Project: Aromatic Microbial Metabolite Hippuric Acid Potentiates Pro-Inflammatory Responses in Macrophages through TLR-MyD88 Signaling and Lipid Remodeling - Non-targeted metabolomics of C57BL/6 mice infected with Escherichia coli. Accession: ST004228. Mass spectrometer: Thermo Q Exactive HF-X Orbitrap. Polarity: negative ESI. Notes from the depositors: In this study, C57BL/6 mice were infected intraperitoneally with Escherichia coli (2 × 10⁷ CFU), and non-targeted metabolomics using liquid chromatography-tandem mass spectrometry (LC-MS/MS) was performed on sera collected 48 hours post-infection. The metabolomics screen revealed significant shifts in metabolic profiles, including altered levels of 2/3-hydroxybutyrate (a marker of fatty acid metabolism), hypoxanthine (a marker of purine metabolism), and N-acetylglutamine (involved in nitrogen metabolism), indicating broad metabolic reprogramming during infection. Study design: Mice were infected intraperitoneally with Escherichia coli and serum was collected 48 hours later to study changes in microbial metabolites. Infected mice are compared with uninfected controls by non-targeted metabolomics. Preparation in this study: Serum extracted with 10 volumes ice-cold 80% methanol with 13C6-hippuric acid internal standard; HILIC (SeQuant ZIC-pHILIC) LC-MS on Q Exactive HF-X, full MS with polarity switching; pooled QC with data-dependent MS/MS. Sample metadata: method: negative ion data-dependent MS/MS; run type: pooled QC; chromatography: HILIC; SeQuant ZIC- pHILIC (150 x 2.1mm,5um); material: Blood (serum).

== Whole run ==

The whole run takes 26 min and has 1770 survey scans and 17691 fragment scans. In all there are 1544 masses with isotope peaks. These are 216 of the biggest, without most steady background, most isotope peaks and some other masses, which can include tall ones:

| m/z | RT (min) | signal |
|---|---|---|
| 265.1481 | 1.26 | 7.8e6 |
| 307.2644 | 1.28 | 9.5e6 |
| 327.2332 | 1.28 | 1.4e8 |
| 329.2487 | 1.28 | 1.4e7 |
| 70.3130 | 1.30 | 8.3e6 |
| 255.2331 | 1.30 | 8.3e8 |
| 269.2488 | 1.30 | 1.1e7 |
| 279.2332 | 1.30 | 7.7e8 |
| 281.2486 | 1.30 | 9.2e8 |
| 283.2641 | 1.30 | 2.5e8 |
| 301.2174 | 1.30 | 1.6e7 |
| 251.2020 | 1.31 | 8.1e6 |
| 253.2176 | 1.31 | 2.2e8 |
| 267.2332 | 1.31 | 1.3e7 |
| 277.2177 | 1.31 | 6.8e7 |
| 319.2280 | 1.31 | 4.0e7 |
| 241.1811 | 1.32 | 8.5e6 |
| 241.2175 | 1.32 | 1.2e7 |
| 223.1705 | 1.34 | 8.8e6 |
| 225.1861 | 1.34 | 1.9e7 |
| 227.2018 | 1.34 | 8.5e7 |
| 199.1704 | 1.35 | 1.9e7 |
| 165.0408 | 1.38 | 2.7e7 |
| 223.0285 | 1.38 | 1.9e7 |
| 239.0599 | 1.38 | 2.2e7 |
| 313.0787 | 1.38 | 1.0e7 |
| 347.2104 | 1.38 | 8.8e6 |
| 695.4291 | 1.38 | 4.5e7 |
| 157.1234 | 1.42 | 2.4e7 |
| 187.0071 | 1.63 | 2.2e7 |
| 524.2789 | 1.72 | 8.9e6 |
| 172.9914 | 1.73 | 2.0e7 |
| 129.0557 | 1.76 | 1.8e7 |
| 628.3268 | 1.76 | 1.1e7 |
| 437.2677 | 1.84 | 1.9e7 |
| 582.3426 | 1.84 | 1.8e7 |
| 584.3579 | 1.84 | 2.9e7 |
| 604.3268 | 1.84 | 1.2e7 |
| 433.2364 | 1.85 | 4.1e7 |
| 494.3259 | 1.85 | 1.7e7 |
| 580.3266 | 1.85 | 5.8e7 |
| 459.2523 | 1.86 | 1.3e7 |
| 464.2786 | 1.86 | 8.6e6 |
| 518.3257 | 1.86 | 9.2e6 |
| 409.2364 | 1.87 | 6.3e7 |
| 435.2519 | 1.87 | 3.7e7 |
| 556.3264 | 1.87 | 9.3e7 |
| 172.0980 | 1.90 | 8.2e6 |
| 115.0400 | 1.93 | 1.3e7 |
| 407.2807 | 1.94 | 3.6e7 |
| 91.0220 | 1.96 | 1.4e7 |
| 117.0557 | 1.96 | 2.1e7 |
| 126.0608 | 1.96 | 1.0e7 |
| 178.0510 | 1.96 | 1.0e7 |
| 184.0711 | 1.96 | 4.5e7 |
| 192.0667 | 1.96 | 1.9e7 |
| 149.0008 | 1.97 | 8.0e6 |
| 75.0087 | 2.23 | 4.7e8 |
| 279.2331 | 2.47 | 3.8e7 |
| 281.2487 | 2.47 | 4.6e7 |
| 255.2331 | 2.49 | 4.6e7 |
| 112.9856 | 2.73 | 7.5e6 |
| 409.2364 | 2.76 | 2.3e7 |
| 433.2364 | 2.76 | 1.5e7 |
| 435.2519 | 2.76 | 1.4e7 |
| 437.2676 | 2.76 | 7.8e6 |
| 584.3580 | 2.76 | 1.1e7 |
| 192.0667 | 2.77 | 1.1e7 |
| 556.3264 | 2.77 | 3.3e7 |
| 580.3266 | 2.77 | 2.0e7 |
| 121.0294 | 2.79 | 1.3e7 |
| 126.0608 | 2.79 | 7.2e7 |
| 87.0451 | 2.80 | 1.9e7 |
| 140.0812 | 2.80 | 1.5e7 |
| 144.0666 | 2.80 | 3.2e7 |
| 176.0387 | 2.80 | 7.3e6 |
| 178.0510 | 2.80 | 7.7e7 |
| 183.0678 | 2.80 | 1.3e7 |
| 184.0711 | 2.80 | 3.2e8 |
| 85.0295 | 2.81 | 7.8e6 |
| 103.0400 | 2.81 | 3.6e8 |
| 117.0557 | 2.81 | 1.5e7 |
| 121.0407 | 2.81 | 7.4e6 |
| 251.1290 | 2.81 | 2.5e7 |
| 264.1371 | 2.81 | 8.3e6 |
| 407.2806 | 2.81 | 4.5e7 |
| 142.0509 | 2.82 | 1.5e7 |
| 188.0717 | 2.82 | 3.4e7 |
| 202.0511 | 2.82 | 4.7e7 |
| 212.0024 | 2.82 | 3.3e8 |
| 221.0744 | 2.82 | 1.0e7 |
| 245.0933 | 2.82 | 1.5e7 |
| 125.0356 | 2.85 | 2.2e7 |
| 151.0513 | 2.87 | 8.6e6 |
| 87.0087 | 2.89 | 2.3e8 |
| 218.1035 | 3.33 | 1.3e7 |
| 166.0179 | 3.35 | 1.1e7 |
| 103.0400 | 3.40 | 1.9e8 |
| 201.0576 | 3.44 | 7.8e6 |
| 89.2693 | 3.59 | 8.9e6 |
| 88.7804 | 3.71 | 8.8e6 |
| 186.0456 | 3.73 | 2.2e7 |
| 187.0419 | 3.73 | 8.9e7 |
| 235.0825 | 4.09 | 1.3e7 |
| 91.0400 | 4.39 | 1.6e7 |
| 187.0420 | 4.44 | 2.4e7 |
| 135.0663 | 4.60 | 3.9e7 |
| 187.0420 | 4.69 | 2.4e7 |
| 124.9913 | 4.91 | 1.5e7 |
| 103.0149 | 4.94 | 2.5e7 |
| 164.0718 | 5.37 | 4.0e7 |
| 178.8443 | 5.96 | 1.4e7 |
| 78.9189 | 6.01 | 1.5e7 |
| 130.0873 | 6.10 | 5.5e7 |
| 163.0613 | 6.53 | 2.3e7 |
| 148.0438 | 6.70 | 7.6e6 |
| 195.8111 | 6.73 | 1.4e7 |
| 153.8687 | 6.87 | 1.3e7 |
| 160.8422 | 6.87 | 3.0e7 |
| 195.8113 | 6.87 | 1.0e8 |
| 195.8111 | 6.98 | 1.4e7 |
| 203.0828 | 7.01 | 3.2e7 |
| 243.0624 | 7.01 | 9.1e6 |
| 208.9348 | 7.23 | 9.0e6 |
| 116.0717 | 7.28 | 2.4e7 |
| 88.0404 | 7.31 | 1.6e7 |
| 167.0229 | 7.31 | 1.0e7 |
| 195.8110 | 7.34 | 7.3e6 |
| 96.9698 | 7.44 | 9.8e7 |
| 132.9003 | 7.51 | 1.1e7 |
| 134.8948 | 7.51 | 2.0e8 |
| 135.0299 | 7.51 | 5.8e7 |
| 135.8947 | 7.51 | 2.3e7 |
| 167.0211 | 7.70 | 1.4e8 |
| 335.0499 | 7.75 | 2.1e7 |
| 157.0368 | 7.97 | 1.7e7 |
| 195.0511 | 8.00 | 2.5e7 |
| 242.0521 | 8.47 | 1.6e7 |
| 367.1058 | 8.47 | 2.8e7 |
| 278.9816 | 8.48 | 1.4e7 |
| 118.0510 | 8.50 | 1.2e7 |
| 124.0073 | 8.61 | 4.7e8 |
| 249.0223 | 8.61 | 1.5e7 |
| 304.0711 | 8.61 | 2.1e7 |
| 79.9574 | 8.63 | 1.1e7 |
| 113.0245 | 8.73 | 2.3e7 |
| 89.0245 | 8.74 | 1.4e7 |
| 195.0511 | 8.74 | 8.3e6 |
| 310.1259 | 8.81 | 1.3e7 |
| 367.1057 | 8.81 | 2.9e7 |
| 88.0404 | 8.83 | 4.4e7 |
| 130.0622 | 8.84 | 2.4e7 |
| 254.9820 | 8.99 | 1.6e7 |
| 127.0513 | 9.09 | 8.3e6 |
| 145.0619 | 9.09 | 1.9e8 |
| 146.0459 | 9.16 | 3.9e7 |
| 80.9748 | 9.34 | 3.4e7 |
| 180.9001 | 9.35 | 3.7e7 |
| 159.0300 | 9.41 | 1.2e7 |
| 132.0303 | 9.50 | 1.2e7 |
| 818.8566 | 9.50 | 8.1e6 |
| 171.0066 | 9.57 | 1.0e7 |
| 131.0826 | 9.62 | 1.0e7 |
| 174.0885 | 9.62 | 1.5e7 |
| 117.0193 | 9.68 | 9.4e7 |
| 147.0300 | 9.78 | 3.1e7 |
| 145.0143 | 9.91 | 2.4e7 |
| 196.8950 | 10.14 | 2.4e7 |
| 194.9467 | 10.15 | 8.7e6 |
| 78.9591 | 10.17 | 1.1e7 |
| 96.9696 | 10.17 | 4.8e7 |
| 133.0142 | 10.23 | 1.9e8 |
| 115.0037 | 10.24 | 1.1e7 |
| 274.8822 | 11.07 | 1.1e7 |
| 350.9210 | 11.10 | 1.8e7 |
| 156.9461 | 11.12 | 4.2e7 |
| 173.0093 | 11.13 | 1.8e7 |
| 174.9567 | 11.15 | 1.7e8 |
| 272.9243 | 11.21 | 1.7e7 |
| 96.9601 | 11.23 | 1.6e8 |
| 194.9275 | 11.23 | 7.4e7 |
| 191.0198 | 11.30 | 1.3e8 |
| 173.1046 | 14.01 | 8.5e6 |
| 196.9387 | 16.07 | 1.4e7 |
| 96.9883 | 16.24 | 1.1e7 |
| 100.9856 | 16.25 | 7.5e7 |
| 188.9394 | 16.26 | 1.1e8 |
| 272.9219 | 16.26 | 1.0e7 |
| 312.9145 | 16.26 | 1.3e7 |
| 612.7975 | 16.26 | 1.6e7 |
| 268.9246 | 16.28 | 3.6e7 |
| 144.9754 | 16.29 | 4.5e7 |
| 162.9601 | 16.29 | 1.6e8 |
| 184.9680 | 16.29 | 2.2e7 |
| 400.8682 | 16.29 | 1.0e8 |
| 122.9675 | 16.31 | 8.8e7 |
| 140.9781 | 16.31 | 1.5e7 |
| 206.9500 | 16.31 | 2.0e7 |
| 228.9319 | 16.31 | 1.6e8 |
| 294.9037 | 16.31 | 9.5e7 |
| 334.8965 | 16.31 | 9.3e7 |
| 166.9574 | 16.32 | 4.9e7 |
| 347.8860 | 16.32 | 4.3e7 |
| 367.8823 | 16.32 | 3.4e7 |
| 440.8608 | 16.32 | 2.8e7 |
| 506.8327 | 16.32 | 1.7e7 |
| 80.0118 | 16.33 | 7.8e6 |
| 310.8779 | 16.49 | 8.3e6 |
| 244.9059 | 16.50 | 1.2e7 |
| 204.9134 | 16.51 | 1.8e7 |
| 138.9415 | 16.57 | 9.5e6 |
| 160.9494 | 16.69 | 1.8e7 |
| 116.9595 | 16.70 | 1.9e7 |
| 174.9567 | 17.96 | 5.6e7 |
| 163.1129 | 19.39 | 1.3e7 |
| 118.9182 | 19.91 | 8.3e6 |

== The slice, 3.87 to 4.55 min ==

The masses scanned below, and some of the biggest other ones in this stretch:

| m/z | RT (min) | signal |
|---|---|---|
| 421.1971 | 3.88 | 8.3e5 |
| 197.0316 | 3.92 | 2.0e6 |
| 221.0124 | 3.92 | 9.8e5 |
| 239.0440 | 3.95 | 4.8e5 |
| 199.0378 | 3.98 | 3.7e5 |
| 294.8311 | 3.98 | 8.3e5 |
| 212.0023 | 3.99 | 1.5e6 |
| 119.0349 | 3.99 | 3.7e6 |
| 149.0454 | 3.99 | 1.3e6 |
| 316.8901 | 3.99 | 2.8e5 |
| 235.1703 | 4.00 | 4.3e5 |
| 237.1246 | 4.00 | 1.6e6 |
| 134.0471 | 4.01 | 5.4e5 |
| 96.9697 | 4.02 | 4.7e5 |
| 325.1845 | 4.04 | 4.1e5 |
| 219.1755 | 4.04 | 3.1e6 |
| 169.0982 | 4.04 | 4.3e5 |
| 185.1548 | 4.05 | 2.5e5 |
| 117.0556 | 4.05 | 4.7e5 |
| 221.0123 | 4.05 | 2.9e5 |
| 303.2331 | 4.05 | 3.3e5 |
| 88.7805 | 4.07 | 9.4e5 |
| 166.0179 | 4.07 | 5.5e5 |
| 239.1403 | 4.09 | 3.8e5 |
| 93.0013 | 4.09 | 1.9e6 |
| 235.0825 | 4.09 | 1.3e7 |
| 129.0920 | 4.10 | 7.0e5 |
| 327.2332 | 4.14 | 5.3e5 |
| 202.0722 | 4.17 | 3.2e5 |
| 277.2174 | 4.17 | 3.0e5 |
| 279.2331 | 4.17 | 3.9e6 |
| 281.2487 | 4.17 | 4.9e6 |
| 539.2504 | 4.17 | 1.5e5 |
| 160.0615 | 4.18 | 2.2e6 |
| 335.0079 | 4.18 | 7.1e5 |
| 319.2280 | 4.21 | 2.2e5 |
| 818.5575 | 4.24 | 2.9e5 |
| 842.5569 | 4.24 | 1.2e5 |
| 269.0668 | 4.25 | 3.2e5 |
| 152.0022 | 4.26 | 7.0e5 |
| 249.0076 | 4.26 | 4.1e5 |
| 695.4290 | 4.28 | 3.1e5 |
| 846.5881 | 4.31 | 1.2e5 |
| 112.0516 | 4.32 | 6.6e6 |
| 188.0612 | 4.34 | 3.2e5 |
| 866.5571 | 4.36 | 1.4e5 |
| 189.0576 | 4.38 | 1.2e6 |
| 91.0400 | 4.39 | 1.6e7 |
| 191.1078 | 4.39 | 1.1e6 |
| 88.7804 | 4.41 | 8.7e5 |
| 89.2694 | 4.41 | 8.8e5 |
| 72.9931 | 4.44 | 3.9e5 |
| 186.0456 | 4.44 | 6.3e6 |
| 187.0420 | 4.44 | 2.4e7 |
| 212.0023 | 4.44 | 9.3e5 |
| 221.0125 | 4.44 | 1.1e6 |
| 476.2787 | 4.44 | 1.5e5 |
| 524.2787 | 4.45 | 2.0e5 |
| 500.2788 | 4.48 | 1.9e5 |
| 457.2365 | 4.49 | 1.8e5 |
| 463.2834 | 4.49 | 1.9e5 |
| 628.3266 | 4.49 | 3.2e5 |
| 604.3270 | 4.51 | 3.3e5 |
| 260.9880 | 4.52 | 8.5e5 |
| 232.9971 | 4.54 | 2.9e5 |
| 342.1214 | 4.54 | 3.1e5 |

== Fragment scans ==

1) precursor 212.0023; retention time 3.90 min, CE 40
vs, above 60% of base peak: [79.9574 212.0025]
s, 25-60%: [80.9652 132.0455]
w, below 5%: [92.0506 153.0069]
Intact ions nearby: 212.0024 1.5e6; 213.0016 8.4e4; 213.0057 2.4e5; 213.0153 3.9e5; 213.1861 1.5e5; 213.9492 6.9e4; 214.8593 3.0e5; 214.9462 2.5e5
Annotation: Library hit: Indoxyl sulfate; C8H7NO4S; [M-H]-; O=S(=O)(O)Oc1c[nH]c2ccccc12. (Organic acids and derivatives / Organic sulfuric acids and derivatives).
Peaks: m/z 212.0025 C8H6NO4S- (precursor); m/z 132.0455 C8H6NO- from *Oc1c[nH]c2ccccc12; m/z 92.0506 C6H6N-; m/z 80.9652 HO3S-

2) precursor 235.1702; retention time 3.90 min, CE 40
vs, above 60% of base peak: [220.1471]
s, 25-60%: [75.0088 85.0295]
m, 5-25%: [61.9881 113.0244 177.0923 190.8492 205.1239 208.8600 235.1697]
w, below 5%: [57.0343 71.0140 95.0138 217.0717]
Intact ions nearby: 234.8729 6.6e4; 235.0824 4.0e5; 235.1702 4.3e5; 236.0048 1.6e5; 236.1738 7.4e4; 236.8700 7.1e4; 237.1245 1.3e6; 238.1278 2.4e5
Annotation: Ion C15H23O2-, likely [M-H]- of C15H24O2; structure open.
Peaks: m/z 235.1697 C15H23O2- (precursor); m/z 220.1471 C14H20O2-•; m/z 205.1239 C13H17O2-; m/z 177.0923 C11H13O2-; m/z 85.0295 C4H5O2-; m/z 71.0140 C3H3O2-; m/z 57.0343 C3H5O-
Ranked candidates for C15H24O2 [M-H]-: 0.13 2,6-di-tert-butyl-4-methoxyphenol, COc1cc(C(C)(C)C)c(O)c(C(C)(C)C)c1; 0.11 2,5-Di-tert-butyl-4-methoxyphenol, COc1cc(C(C)(C)C)c(O)cc1C(C)(C)C; 0.76 something else

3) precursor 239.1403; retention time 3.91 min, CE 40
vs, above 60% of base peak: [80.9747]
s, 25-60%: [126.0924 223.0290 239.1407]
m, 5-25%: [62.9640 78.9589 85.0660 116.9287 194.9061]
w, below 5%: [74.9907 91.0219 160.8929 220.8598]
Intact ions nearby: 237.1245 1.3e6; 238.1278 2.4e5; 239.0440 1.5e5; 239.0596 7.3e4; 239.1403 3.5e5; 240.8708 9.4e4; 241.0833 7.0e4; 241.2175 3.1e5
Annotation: No formula scored well. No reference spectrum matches.

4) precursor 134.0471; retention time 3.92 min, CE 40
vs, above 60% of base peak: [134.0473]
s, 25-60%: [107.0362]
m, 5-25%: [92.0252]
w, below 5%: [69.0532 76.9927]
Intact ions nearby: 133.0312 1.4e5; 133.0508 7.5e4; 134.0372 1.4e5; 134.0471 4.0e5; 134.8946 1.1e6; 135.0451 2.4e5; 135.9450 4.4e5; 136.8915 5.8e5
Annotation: Composition C5H4N5-; not identified further.
Peaks: m/z 134.0473 C5H4N5- (precursor); m/z 107.0362 C4H3N4-; m/z 92.0252 C4H2N3-

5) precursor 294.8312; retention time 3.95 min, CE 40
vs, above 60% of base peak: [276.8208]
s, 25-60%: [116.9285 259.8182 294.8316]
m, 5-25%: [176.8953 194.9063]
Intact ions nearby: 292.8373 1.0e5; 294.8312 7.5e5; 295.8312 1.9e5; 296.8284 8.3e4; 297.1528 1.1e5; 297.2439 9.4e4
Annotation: Likely inorganic or metal-containing ion.

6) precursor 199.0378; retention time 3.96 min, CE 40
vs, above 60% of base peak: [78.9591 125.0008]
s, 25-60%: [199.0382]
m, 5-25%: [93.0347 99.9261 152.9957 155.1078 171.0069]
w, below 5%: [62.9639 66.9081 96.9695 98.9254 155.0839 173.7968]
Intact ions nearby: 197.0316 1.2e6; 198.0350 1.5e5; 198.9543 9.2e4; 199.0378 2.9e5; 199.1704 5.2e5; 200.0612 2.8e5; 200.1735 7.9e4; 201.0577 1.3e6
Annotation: Best ion formula, uncertain: C5H12O6P-. The spectrum may be mixed.
Peaks: m/z 199.0382 C5H12O6P- (precursor); m/z 171.0069 C3H8O6P-; m/z 152.9957 C3H6O5P-; m/z 125.0008 C2H6O4P-; m/z 96.9695 H2O4P-; m/z 78.9591 O3P-

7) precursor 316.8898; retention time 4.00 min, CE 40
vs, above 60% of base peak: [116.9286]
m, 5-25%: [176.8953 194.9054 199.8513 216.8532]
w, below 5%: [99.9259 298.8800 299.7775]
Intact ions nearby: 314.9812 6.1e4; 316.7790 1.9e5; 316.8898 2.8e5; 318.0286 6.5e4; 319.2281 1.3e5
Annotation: Likely inorganic or metal-containing ion.

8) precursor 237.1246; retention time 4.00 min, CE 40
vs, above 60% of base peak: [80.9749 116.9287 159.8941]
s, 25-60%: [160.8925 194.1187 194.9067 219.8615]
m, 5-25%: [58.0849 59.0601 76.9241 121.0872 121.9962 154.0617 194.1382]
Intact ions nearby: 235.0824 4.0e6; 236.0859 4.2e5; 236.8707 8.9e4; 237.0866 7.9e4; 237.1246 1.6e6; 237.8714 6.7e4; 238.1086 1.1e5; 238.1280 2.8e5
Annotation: Ion C12H17N2O3-, likely [M-H]- of C12H18N2O3; structure open. Some main peaks are unassigned, so the spectrum may be mixed.

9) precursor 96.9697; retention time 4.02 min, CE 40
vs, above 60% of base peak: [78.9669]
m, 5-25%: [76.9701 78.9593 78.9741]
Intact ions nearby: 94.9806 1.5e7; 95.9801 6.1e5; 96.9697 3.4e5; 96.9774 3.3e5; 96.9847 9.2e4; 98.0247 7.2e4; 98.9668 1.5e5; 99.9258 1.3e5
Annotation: Likely inorganic or metal-containing ion. The spectrum may be mixed.

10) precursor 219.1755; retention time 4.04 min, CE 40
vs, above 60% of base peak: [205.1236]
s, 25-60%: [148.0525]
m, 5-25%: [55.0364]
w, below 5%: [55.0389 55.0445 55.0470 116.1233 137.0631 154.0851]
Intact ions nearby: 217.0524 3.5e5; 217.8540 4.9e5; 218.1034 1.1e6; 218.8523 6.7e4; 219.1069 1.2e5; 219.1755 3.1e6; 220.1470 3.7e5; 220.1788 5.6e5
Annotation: Best ion formula, uncertain: C15H23O-. Some main peaks are unassigned, so the spectrum may be mixed.

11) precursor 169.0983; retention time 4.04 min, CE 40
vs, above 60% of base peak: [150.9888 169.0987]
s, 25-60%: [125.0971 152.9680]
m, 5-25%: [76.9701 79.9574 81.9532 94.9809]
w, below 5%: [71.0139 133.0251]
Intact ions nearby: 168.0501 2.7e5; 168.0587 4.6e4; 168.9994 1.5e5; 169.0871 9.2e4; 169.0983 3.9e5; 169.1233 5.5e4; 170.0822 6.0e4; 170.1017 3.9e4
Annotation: Best ion formula, uncertain: C8H13N2O2-. The call may need more than this one scan.

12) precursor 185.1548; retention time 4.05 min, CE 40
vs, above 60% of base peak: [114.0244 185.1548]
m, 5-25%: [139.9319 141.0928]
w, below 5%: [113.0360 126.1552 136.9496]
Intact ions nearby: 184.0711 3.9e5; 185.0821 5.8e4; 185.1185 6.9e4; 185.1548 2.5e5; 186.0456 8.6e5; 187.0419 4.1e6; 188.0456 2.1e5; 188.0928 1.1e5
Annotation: Composition C11H21O2-; not identified further.

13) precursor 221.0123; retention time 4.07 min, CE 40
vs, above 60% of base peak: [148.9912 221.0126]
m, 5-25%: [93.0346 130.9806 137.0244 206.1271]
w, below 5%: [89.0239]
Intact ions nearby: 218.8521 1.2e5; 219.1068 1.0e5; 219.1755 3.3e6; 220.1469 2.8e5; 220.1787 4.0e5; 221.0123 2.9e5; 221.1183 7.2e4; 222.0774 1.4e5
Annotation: Tentative formulas, best first: C7H9O6S- 0.67; C10H6ClN2O2- 0.32. If right, neutral C7H10O6S, [M-H]-. Under C7H9O6S-: peaks explained: 148.9912 C4H5O4S-, 137.0244 C7H5O3-, 130.9806 C4H3O3S-, 93.0346 C6H5O-. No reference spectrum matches.

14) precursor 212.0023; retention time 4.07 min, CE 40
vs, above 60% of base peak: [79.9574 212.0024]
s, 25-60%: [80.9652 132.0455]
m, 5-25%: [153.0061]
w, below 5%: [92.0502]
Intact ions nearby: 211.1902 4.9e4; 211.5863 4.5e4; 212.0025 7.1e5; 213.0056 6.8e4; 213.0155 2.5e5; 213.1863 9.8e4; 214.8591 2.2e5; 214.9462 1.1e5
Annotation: Putatively Indoxyl sulfate (C8H7NO4S, [M-H]-): O=S(=O)(O)Oc1c[nH]c2ccccc12.
Peaks: m/z 212.0024 C8H6NO4S- (precursor); m/z 132.0455 C8H6NO- from *Oc1c[nH]c2ccccc12; m/z 92.0502 C6H6N-; m/z 80.9652 HO3S-

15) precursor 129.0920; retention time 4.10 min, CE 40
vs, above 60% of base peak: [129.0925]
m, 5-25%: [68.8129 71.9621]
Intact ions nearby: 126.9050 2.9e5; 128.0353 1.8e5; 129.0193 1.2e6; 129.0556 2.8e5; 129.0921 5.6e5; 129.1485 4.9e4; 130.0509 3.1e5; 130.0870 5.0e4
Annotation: Best ion formula, uncertain: C7H13O2-. A better scan would help confirm this. The spectrum may be mixed.

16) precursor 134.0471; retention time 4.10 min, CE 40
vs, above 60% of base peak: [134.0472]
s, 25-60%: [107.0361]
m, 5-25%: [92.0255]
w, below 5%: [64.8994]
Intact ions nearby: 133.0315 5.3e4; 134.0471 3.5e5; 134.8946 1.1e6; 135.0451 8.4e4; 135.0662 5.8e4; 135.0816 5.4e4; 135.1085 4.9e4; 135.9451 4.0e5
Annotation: Composition C5H4N5-; not identified further.
Peaks: m/z 134.0472 C5H4N5- (precursor); m/z 107.0361 C4H3N4-; m/z 92.0255 C4H2N3-

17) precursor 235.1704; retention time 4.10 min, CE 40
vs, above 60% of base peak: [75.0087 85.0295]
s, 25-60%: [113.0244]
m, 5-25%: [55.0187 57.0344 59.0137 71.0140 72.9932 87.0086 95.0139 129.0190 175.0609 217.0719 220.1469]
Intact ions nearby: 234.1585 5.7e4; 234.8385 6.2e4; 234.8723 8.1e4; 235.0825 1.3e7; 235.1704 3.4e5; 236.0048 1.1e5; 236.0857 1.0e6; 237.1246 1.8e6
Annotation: Ion C15H23O2-, likely [M-H]- of C15H24O2; structure open. The spectrum may be mixed.
Peaks: m/z 220.1469 C14H20O2-•; m/z 95.0139 C5H3O2-; m/z 85.0295 C4H5O2-; m/z 71.0140 C3H3O2-; m/z 59.0137 C2H3O2-; m/z 57.0344 C3H5O-; m/z 55.0187 C3H3O-
Ranked candidates for C15H24O2 [M-H]-: 0.14 2,6-di-tert-butyl-4-methoxyphenol, COc1cc(C(C)(C)C)c(O)c(C(C)(C)C)c1; 0.11 2,5-Di-tert-butyl-4-methoxyphenol, COc1cc(C(C)(C)C)c(O)cc1C(C)(C)C; 0.75 something else

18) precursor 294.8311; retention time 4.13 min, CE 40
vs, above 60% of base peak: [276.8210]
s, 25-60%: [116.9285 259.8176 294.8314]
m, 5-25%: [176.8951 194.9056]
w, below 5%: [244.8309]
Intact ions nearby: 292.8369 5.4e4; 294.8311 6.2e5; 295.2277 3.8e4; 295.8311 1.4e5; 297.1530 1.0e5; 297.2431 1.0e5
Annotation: Likely inorganic or metal-containing ion.

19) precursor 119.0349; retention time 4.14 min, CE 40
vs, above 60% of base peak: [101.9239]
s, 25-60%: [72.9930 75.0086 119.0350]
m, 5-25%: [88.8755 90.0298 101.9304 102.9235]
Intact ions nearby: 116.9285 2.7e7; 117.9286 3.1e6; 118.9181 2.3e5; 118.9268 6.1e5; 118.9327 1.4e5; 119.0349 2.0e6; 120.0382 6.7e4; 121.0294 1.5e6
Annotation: Likely inorganic or metal-containing ion.

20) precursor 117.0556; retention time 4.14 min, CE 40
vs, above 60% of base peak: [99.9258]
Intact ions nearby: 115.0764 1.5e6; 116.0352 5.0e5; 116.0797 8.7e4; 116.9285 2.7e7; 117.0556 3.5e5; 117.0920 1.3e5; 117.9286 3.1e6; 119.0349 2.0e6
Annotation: Best ion formula, uncertain: C5H9O3-. The spectrum may be mixed.

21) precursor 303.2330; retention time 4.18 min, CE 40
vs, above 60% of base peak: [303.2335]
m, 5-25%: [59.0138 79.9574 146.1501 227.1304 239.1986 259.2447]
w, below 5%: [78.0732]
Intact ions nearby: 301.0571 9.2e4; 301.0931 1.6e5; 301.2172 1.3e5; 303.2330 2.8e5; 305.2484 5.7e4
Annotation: Best ion formula, uncertain: C20H31O2-. A better scan would help confirm this.

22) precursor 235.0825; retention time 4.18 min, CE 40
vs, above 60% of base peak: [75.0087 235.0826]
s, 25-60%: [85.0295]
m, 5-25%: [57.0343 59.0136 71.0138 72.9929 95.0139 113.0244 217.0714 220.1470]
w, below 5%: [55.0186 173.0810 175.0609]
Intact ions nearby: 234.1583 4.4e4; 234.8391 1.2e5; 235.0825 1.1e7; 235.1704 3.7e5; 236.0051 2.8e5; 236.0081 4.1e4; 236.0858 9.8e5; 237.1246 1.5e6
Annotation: Ion C9H15O7-, likely [M-H]- of C9H16O7; structure open. Likely class: Organooxygen compounds.
Peaks: m/z 235.0826 C9H15O7- (precursor); m/z 217.0714 C9H13O6-; m/z 175.0609 C7H11O5-; m/z 173.0810 C8H13O4-; m/z 113.0244 C5H5O3-; m/z 95.0139 C5H3O2-; m/z 85.0295 C4H5O2-; m/z 75.0087 C2H3O3-; m/z 72.9929 C2HO3-; m/z 71.0138 C3H3O2-; m/z 59.0136 C2H3O2-; m/z 57.0343 C3H5O-; m/z 55.0186 C3H3O-

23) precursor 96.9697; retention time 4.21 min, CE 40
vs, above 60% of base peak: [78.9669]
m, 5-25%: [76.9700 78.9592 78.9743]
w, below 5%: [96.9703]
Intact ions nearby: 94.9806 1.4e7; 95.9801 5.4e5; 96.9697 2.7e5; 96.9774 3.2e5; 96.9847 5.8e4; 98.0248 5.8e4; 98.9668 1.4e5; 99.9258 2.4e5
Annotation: Likely inorganic or metal-containing ion. The spectrum may be mixed.

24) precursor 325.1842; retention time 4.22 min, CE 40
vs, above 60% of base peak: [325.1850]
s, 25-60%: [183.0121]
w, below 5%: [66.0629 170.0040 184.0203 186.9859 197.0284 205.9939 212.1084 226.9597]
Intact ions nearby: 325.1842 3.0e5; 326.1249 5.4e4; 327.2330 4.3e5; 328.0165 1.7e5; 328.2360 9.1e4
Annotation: Tentatively 4-dodecan-6-ylbenzenesulfonic acid, CCCCCCC(CCCCC)c1ccc(S(=O)(=O)O)cc1 or a related isomer (C18H30O3S, [M-H]-).
Peaks: m/z 325.1850 C18H29O3S- (precursor); m/z 197.0284 C9H9O3S-; m/z 183.0121 C8H7O3S-

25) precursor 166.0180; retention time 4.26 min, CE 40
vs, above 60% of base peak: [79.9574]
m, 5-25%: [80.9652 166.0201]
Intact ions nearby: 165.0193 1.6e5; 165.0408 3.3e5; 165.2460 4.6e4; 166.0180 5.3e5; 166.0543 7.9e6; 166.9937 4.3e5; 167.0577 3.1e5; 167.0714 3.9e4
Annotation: [M-H]- of C4H9NO4S; best candidate, uncertain: N-Acetyltaurine, CC(=O)NCCS(=O)(=O)O. Likely class: Organic sulfonic acids and derivatives. The spectrum may be mixed.
Peaks: m/z 80.9652 HO3S-
Ranked candidates for C4H9NO4S [M-H]-: 0.66 N-Acetyltaurine, CC(=O)NCCS(=O)(=O)O; 0.03 2-(2-oxoethylamino)ethanesulfonic acid, O=CCNCCS(=O)(=O)O; 0.31 something else

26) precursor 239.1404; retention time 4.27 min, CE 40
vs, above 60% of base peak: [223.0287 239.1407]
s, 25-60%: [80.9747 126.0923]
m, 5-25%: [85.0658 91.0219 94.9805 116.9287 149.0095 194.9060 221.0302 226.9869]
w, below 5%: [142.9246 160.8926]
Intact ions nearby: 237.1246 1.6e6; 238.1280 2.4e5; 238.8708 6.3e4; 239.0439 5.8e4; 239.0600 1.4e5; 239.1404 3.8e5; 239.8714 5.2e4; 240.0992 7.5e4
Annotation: No formula scored well. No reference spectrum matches.

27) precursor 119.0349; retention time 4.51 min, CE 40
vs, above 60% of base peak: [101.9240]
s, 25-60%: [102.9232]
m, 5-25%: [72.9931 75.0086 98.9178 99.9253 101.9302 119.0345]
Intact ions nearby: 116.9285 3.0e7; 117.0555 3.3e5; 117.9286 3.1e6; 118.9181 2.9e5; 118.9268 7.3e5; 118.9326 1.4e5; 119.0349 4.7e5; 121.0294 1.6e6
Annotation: Likely inorganic or metal-containing ion. The spectrum may be mixed.

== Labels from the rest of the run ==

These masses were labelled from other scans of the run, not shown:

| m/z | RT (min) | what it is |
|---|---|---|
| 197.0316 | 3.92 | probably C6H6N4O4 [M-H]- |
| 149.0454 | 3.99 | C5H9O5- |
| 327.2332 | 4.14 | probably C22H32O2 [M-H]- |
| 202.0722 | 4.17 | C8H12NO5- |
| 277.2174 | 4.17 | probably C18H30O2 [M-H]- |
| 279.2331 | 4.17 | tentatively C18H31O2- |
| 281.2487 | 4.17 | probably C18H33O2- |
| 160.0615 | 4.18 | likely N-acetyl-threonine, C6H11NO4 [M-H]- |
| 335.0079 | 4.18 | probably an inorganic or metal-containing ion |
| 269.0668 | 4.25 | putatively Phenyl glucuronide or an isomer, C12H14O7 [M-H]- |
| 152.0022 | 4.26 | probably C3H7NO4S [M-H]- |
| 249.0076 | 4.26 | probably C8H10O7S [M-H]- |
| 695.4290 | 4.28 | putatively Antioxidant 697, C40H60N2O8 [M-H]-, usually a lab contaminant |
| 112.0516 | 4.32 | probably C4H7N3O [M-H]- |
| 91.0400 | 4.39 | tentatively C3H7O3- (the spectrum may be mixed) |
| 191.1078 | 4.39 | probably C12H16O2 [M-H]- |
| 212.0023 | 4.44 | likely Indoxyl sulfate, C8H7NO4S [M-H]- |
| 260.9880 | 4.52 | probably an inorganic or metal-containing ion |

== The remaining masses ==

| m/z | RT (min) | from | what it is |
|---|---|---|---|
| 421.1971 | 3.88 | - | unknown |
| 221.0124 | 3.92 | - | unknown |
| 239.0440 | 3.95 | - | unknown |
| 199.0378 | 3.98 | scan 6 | tentatively C5H12O6P- (the spectrum may be mixed) |
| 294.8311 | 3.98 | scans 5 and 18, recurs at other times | probably an inorganic or metal-containing ion (perhaps background, or a peak's tail) |
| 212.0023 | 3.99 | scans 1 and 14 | putatively Indoxyl sulfate, C8H7NO4S [M-H]- |
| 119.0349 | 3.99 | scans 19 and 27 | probably an inorganic or metal-containing ion |
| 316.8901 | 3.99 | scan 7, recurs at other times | probably an inorganic or metal-containing ion (perhaps background, or a peak's tail) |
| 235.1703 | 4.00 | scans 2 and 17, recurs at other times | probably C15H24O2 [M-H]- (perhaps background, or a peak's tail) |
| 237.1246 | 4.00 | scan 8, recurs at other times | probably C12H18N2O3 [M-H]- (the spectrum may be mixed) (perhaps background, or a peak's tail) |
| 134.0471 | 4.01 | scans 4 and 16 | C5H4N5- |
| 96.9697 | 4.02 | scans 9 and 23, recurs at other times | probably an inorganic or metal-containing ion (perhaps background, or a peak's tail) |
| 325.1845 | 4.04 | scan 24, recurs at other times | tentatively 4-dodecan-6-ylbenzenesulfonic acid or an isomer, C18H30O3S [M-H]-, usually a lab contaminant (perhaps background, or a peak's tail) |
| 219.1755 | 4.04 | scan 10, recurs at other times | tentatively C15H23O- (the spectrum may be mixed) (perhaps background, or a peak's tail) |
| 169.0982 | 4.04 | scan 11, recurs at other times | tentatively C8H13N2O2- (perhaps background, or a peak's tail) |
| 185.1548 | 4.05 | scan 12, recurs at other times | probably C11H21O2- (perhaps background, or a peak's tail) |
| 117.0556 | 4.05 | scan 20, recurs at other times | tentatively C5H9O3- (the spectrum may be mixed) (perhaps background, or a peak's tail) |
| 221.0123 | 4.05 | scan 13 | unknown |
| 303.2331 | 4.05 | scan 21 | tentatively C20H31O2- |
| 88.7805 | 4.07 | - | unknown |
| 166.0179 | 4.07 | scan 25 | tentatively N-Acetyltaurine, C4H9NO4S [M-H]- (the spectrum may be mixed) |
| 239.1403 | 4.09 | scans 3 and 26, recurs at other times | unknown (perhaps background, or a peak's tail) |
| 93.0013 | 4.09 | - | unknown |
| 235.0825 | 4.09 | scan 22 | probably C9H16O7 [M-H]- |
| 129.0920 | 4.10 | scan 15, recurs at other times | tentatively C7H13O2- (the spectrum may be mixed) (perhaps background, or a peak's tail) |
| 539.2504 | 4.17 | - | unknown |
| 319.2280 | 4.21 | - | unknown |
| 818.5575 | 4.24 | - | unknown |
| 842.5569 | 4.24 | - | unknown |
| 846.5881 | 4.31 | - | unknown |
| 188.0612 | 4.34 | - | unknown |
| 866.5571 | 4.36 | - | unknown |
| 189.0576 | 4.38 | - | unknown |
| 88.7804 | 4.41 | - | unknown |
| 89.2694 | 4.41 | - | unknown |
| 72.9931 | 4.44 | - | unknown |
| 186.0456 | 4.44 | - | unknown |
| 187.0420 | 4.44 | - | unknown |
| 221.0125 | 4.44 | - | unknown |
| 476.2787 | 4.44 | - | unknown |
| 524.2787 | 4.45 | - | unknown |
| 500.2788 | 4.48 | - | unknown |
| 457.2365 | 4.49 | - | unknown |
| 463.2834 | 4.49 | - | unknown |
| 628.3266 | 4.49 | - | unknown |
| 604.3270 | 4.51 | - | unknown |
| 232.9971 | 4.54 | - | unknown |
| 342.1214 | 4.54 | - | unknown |